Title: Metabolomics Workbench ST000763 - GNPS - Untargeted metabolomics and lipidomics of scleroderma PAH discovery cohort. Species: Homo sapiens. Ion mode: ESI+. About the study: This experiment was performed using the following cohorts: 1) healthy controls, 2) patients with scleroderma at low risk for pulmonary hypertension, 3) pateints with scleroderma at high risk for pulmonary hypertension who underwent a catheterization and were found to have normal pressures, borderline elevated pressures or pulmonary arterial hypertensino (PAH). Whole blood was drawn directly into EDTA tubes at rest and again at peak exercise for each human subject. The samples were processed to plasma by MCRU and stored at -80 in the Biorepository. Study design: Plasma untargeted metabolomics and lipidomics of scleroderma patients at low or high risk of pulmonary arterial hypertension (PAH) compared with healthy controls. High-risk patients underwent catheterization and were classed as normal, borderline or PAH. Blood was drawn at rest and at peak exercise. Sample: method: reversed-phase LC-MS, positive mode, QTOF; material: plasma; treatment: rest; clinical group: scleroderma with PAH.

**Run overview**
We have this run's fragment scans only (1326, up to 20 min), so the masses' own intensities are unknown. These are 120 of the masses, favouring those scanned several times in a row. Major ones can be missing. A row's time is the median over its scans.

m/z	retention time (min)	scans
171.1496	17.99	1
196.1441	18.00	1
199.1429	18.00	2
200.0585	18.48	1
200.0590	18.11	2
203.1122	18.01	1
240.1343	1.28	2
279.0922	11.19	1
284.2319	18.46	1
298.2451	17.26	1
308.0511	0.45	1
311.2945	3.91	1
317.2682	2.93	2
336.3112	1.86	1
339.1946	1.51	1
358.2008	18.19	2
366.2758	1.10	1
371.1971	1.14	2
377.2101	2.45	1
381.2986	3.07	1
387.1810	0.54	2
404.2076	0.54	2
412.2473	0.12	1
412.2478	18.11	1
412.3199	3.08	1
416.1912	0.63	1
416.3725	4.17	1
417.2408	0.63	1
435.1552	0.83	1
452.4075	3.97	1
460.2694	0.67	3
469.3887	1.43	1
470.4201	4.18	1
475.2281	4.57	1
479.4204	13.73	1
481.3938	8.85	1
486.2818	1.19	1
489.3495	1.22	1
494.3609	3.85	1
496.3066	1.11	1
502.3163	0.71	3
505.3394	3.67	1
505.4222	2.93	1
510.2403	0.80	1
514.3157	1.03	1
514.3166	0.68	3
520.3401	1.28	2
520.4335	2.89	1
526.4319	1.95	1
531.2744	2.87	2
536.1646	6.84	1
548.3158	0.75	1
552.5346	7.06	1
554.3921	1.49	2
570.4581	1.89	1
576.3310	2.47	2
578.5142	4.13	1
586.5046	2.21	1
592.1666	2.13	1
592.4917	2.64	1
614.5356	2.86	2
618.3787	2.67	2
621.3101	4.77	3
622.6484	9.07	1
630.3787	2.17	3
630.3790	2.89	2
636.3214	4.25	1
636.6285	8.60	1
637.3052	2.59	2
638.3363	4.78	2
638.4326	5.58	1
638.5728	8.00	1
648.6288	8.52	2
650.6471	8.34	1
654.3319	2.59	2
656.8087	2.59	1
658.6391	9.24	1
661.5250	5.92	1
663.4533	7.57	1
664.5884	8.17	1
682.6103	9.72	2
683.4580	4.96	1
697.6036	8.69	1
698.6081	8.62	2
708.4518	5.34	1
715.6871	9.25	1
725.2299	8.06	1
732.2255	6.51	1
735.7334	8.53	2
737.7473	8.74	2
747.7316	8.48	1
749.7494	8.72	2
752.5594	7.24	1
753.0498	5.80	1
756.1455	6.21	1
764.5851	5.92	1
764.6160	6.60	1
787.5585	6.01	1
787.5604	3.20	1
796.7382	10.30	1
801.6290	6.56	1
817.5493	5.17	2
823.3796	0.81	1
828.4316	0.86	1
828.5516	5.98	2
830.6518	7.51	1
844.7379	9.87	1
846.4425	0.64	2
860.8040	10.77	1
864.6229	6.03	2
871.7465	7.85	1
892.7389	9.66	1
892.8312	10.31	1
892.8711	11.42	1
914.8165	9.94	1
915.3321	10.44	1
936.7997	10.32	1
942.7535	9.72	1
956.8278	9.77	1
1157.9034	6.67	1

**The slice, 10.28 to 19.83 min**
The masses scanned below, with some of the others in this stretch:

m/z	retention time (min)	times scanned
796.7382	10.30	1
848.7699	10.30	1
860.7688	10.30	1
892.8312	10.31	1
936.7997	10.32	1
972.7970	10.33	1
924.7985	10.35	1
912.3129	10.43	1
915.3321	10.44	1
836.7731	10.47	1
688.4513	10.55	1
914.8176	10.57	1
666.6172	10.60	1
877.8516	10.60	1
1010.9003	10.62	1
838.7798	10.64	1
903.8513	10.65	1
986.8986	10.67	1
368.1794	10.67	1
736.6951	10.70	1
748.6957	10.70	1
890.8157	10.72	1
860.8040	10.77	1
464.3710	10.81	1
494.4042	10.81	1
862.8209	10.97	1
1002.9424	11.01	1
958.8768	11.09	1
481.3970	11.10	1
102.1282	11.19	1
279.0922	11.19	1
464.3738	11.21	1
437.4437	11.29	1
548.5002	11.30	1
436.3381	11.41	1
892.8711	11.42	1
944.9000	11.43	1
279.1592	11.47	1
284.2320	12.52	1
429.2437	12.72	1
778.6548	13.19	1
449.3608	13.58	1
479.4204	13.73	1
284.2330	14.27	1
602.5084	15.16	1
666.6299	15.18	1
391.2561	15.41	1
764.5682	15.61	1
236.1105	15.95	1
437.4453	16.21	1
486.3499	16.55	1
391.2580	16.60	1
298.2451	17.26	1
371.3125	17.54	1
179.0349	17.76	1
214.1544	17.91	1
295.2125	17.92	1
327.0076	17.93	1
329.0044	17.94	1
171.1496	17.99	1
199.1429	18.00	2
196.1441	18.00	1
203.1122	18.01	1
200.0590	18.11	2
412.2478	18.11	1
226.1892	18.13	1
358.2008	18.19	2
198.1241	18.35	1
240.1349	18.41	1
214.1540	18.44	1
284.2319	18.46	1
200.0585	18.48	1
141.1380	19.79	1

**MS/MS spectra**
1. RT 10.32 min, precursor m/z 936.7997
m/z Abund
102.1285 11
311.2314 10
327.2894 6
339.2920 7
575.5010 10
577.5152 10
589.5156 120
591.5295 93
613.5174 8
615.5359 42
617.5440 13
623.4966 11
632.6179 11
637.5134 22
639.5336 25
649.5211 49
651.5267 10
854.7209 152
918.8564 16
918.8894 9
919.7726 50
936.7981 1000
Composition C60H106NO6+; not identified further. A better scan would help confirm this.
Annotated peaks:
- 327.2894 C20H39O3+
- 575.5010 C37H67O4+
- 613.5174 C40H69O4+
- 615.5359 C40H71O4+
- 639.5336 C42H71O4+
- 649.5211 C43H69O4+
- 854.7209 C54H96NO6+
- 919.7726 C60H103O6+
- 936.7981 C60H106NO6+ (precursor)

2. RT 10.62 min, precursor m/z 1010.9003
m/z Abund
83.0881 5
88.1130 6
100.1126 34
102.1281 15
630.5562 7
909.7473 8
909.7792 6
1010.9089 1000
Low-mass fragments fit 102.1281 C6H16N+, 100.1126 C6H14N+, 88.1130 C5H14N+. No formula scored well. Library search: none.

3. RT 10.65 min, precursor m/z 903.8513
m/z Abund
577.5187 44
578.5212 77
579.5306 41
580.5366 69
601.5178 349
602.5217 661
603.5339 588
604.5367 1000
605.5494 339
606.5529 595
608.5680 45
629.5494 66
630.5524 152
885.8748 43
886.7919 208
Tentative composition C57H111N2O5+. Another ion of the same compound would help confirm this.

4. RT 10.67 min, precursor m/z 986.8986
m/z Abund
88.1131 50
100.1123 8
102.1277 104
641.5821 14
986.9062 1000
Tentative composition C63H118NO6+. The selected precursor is its M+2 isotope peak.

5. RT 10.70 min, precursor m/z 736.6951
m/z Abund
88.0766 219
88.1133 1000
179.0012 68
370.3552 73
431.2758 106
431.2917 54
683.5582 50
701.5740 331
Composition C50H90NO2+; not identified further. A better scan would help confirm this.

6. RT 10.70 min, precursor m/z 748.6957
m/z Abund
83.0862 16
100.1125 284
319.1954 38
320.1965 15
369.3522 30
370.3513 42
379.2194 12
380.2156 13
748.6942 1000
Tentative composition C51H90NO2+.
Annotated peaks:
- 83.0862 C6H11+
- 369.3522 C27H45+
- 748.6942 C51H90NO2+ (precursor)

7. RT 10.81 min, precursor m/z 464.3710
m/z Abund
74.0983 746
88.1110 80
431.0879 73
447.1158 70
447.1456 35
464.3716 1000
Tentative composition C28H50NO4+. A better scan would help confirm this.

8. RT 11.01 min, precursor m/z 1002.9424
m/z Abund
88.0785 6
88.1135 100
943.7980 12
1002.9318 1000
Tentative composition C64H124NO6+. A better scan would help confirm this.

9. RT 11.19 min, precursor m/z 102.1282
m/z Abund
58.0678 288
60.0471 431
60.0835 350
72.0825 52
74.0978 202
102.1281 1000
Tentative composition C6H16N+.

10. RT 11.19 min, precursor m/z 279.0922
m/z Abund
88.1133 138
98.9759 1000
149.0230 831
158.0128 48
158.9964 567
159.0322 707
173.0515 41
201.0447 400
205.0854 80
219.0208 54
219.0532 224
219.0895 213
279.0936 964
Composition C18H16OP+; not identified further. Much of the strong signal is not assigned to this ion.

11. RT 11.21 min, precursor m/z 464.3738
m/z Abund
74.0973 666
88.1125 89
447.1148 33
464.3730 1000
Tentative composition C28H50NO4+. Class: Steroids and steroid derivatives.
Annotated peaks:
- 74.0973 C4H12N+
- 88.1125 C5H14N+
- 464.3730 C28H50NO4+ (precursor)

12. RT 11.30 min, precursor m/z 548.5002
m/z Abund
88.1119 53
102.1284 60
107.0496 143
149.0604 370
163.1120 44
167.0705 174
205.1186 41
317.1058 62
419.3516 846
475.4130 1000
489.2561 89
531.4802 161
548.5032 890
[M+NH4]+ of C35H62O3; probably Irganox 1076, CCCCCCCCCCCCCCCCCCOC(=O)CCc1cc(C(C)(C)C)c(O)c(C(C)(C)C)c1 or a near isomer. Class: Fatty Acyls.
Candidates for C35H62O3 [M+NH4]+, with the chance of each:
- 0.43 Irganox 1076, CCCCCCCCCCCCCCCCCCOC(=O)CCc1cc(C(C)(C)C)c(O)c(C(C)(C)C)c1
- 0.03 octadecyl 3-(2,3-ditert-butyl-4-hydroxyphenyl)propanoate, CCCCCCCCCCCCCCCCCCOC(=O)CCc1ccc(O)c(C(C)(C)C)c1C(C)(C)C
- 0.54 not listed
Annotated peaks:
- 107.0496 C7H7O+
- 149.0604 C9H9O2+
- 163.1120 C11H15O+
- 167.0705 C9H11O3+
- 419.3516 C27H47O3+
- 475.4130 C31H55O3+
- 531.4802 C35H63O3+
- 548.5032 C35H66NO3+ (precursor)

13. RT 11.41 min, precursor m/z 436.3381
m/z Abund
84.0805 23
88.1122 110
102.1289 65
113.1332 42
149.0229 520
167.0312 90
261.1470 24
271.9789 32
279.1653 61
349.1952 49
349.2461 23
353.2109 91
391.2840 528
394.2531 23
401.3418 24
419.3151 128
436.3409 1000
Low-mass fragments fit 113.1332 C8H17+, 88.1122 C5H14N+. No formula scored well. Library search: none.

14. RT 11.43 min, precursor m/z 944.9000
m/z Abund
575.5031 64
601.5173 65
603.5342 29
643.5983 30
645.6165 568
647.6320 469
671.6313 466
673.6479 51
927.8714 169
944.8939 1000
Precursor loses NH3 to 927.8714. No formula scored well. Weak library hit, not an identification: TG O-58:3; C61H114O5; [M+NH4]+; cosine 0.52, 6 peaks. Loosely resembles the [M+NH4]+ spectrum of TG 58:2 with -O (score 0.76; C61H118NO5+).

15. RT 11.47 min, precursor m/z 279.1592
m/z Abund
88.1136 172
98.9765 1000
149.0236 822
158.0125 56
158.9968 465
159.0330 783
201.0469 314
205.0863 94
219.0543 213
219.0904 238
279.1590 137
Reads as calcium adduct ion (CaC10H27N2O4+).

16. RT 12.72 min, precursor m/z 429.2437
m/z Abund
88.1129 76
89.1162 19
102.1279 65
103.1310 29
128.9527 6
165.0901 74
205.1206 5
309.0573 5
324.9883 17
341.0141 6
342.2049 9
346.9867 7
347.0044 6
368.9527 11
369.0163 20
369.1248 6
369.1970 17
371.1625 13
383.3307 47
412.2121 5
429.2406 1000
Low-mass fragments fit 102.1279 C6H16N+, 88.1129 C5H14N+. No formula scored well. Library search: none.

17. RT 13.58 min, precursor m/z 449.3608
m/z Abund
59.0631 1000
Tentative composition C26H50NaO4+. Another ion of the same compound would help confirm this.

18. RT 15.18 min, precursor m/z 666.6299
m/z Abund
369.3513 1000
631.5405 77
Candidate ion formulas, none certain: C42H85NO2P+ 0.21. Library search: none.

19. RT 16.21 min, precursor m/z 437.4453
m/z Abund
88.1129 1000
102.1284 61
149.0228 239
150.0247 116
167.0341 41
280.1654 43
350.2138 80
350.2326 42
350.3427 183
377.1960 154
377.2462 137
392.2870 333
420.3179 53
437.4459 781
Low-mass fragments fit 102.1284 C6H16N+, 88.1129 C5H14N+. No formula scored well. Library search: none.

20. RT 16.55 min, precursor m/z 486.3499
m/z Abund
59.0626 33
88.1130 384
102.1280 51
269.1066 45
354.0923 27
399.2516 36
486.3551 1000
Low-mass fragments fit 102.1280 C6H16N+, 88.1130 C5H14N+. No formula scored well. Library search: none.

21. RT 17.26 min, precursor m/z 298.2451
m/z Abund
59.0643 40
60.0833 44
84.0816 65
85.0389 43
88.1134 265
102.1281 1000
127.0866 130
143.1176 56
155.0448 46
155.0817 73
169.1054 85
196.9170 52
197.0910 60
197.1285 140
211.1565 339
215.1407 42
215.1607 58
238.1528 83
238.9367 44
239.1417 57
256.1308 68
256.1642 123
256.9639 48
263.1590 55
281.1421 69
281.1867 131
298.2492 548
Low-mass fragments fit 102.1281 C6H16N+, 84.0816 C5H10N+. No formula scored well. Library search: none.

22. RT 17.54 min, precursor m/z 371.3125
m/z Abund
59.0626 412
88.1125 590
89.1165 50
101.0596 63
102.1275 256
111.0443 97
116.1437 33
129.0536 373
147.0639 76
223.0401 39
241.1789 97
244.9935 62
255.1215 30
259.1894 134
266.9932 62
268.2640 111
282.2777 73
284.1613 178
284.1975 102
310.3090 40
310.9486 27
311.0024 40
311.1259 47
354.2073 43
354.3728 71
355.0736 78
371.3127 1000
Low-mass fragments fit 116.1437 C7H18N+, 111.0443 C6H7O2+, 102.1275 C6H16N+, 88.1125 C5H14N+. No formula scored well. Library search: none.

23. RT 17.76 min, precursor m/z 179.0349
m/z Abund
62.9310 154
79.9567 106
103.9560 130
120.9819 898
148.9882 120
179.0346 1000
Reads as iron adduct ion (FeC3H13N3O2+).

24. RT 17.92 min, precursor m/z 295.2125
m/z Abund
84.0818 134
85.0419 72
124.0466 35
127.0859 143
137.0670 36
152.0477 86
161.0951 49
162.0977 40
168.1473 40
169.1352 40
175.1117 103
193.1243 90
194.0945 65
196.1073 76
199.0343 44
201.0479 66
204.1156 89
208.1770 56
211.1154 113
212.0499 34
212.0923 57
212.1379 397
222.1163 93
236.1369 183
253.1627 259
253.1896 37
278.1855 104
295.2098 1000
Precursor loses NH3 to 278.1855. Low-mass fragments fit 84.0818 C5H10N+. No formula scored well. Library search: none.

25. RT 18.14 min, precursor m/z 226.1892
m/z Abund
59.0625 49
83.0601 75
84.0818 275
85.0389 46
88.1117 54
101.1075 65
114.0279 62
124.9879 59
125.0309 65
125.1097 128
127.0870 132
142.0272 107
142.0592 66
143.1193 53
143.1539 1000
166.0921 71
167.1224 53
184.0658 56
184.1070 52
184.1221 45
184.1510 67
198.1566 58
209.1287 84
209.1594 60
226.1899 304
Low-mass fragments fit 143.1539 C8H19N2+, 101.1075 C5H13N2+, 88.1117 C5H14N+, 83.0601 C4H7N2+. No formula scored well. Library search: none.

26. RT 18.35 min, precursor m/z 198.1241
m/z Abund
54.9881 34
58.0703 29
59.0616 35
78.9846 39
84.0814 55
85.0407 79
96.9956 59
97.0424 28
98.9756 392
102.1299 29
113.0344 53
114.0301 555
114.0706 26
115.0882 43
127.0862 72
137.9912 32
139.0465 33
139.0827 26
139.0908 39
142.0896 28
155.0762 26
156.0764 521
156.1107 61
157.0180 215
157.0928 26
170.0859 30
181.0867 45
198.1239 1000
C9H16N3O2+; most likely C9H15N3O2 as [M+H]+. No structure assigned. A better scan would help confirm this.
Annotated peaks:
- 84.0814 C5H10N+
- 113.0344 C4H5N2O2+
- 114.0301 C3H4N3O2+
- 127.0862 C6H11N2O+
- 156.0764 C6H10N3O2+
- 198.1239 C9H16N3O2+ (precursor)

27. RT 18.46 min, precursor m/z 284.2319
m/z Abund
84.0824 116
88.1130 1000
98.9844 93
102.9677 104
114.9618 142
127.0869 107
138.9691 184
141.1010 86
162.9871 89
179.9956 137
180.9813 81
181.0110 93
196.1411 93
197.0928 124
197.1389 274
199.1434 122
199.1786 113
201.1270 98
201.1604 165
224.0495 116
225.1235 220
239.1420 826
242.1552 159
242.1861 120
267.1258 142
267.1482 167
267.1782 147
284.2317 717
Precursor loses C3H6 to 242.1861. Low-mass fragments fit 127.0869 C6H11N2O+, 88.1130 C5H14N+. No formula scored well. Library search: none.

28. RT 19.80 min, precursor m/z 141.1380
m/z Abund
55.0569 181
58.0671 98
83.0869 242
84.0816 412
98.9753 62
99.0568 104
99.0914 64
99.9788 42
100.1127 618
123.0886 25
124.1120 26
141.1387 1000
Tentative composition C8H17N2+.
Annotated peaks:
- 84.0816 C5H10N+
- 99.0914 C5H11N2+
- 100.1127 C6H14N+
- 124.1120 C8H14N+
- 141.1387 C8H17N2+ (precursor)

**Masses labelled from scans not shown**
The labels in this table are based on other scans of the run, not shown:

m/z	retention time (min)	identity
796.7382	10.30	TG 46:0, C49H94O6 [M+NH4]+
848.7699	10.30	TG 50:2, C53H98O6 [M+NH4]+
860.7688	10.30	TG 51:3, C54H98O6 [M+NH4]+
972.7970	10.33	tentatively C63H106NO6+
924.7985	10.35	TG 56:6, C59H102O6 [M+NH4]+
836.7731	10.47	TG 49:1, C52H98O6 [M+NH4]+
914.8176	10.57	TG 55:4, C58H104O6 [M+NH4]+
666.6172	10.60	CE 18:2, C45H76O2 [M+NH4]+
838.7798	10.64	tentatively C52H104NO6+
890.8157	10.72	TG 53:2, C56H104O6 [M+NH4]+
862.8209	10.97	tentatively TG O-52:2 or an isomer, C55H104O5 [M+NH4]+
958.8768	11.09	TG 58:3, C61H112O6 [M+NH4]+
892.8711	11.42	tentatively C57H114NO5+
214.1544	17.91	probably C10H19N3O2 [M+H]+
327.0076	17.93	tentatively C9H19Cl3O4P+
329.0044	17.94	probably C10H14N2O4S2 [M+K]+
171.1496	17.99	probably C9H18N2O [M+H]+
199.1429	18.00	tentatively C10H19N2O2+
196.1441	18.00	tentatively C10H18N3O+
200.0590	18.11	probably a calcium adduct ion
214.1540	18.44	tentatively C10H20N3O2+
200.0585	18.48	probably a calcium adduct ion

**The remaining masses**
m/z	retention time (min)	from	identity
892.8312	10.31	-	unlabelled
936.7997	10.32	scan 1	probably C60H106NO6+
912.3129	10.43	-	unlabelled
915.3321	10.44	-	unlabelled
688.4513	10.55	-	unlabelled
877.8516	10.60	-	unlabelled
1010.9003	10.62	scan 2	unlabelled
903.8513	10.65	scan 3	tentatively C57H111N2O5+
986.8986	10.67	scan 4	perhaps an isotope peak of C63H118NO6+
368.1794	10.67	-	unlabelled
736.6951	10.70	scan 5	probably C50H90NO2+
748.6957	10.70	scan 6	tentatively C51H90NO2+
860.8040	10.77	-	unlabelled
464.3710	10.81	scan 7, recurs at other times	tentatively C28H50NO4+ (perhaps background, or a peak's tail)
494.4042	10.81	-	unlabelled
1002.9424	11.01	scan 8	tentatively C64H124NO6+
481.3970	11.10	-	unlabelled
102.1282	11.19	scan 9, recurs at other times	tentatively C6H16N+ (perhaps background, or a peak's tail)
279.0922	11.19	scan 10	probably C18H16OP+ (the spectrum may be mixed)
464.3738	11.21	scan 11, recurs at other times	tentatively C28H50NO4+ (perhaps background, or a peak's tail)
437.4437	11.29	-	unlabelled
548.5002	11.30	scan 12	likely Irganox 1076 or an isomer, C35H62O3 [M+NH4]+, usually a lab contaminant
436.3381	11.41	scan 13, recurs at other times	unlabelled (perhaps background, or a peak's tail)
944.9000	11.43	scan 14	unlabelled
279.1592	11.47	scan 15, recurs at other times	probably a calcium adduct ion (perhaps background, or a peak's tail)
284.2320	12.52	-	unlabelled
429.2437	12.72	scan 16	unlabelled
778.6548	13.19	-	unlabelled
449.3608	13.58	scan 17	tentatively C26H50NaO4+
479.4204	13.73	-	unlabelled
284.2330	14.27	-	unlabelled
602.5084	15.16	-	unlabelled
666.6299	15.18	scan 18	unlabelled
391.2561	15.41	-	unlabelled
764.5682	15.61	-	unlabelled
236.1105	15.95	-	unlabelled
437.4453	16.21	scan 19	unlabelled
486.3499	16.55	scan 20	unlabelled
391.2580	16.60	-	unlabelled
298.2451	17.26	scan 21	unlabelled
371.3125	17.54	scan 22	unlabelled
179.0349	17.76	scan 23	probably an iron adduct ion
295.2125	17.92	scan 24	unlabelled
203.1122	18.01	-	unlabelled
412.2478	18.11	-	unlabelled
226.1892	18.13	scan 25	unlabelled
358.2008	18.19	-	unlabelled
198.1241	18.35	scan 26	probably C9H15N3O2 [M+H]+
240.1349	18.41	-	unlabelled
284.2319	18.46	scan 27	unlabelled
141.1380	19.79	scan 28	tentatively C8H17N2+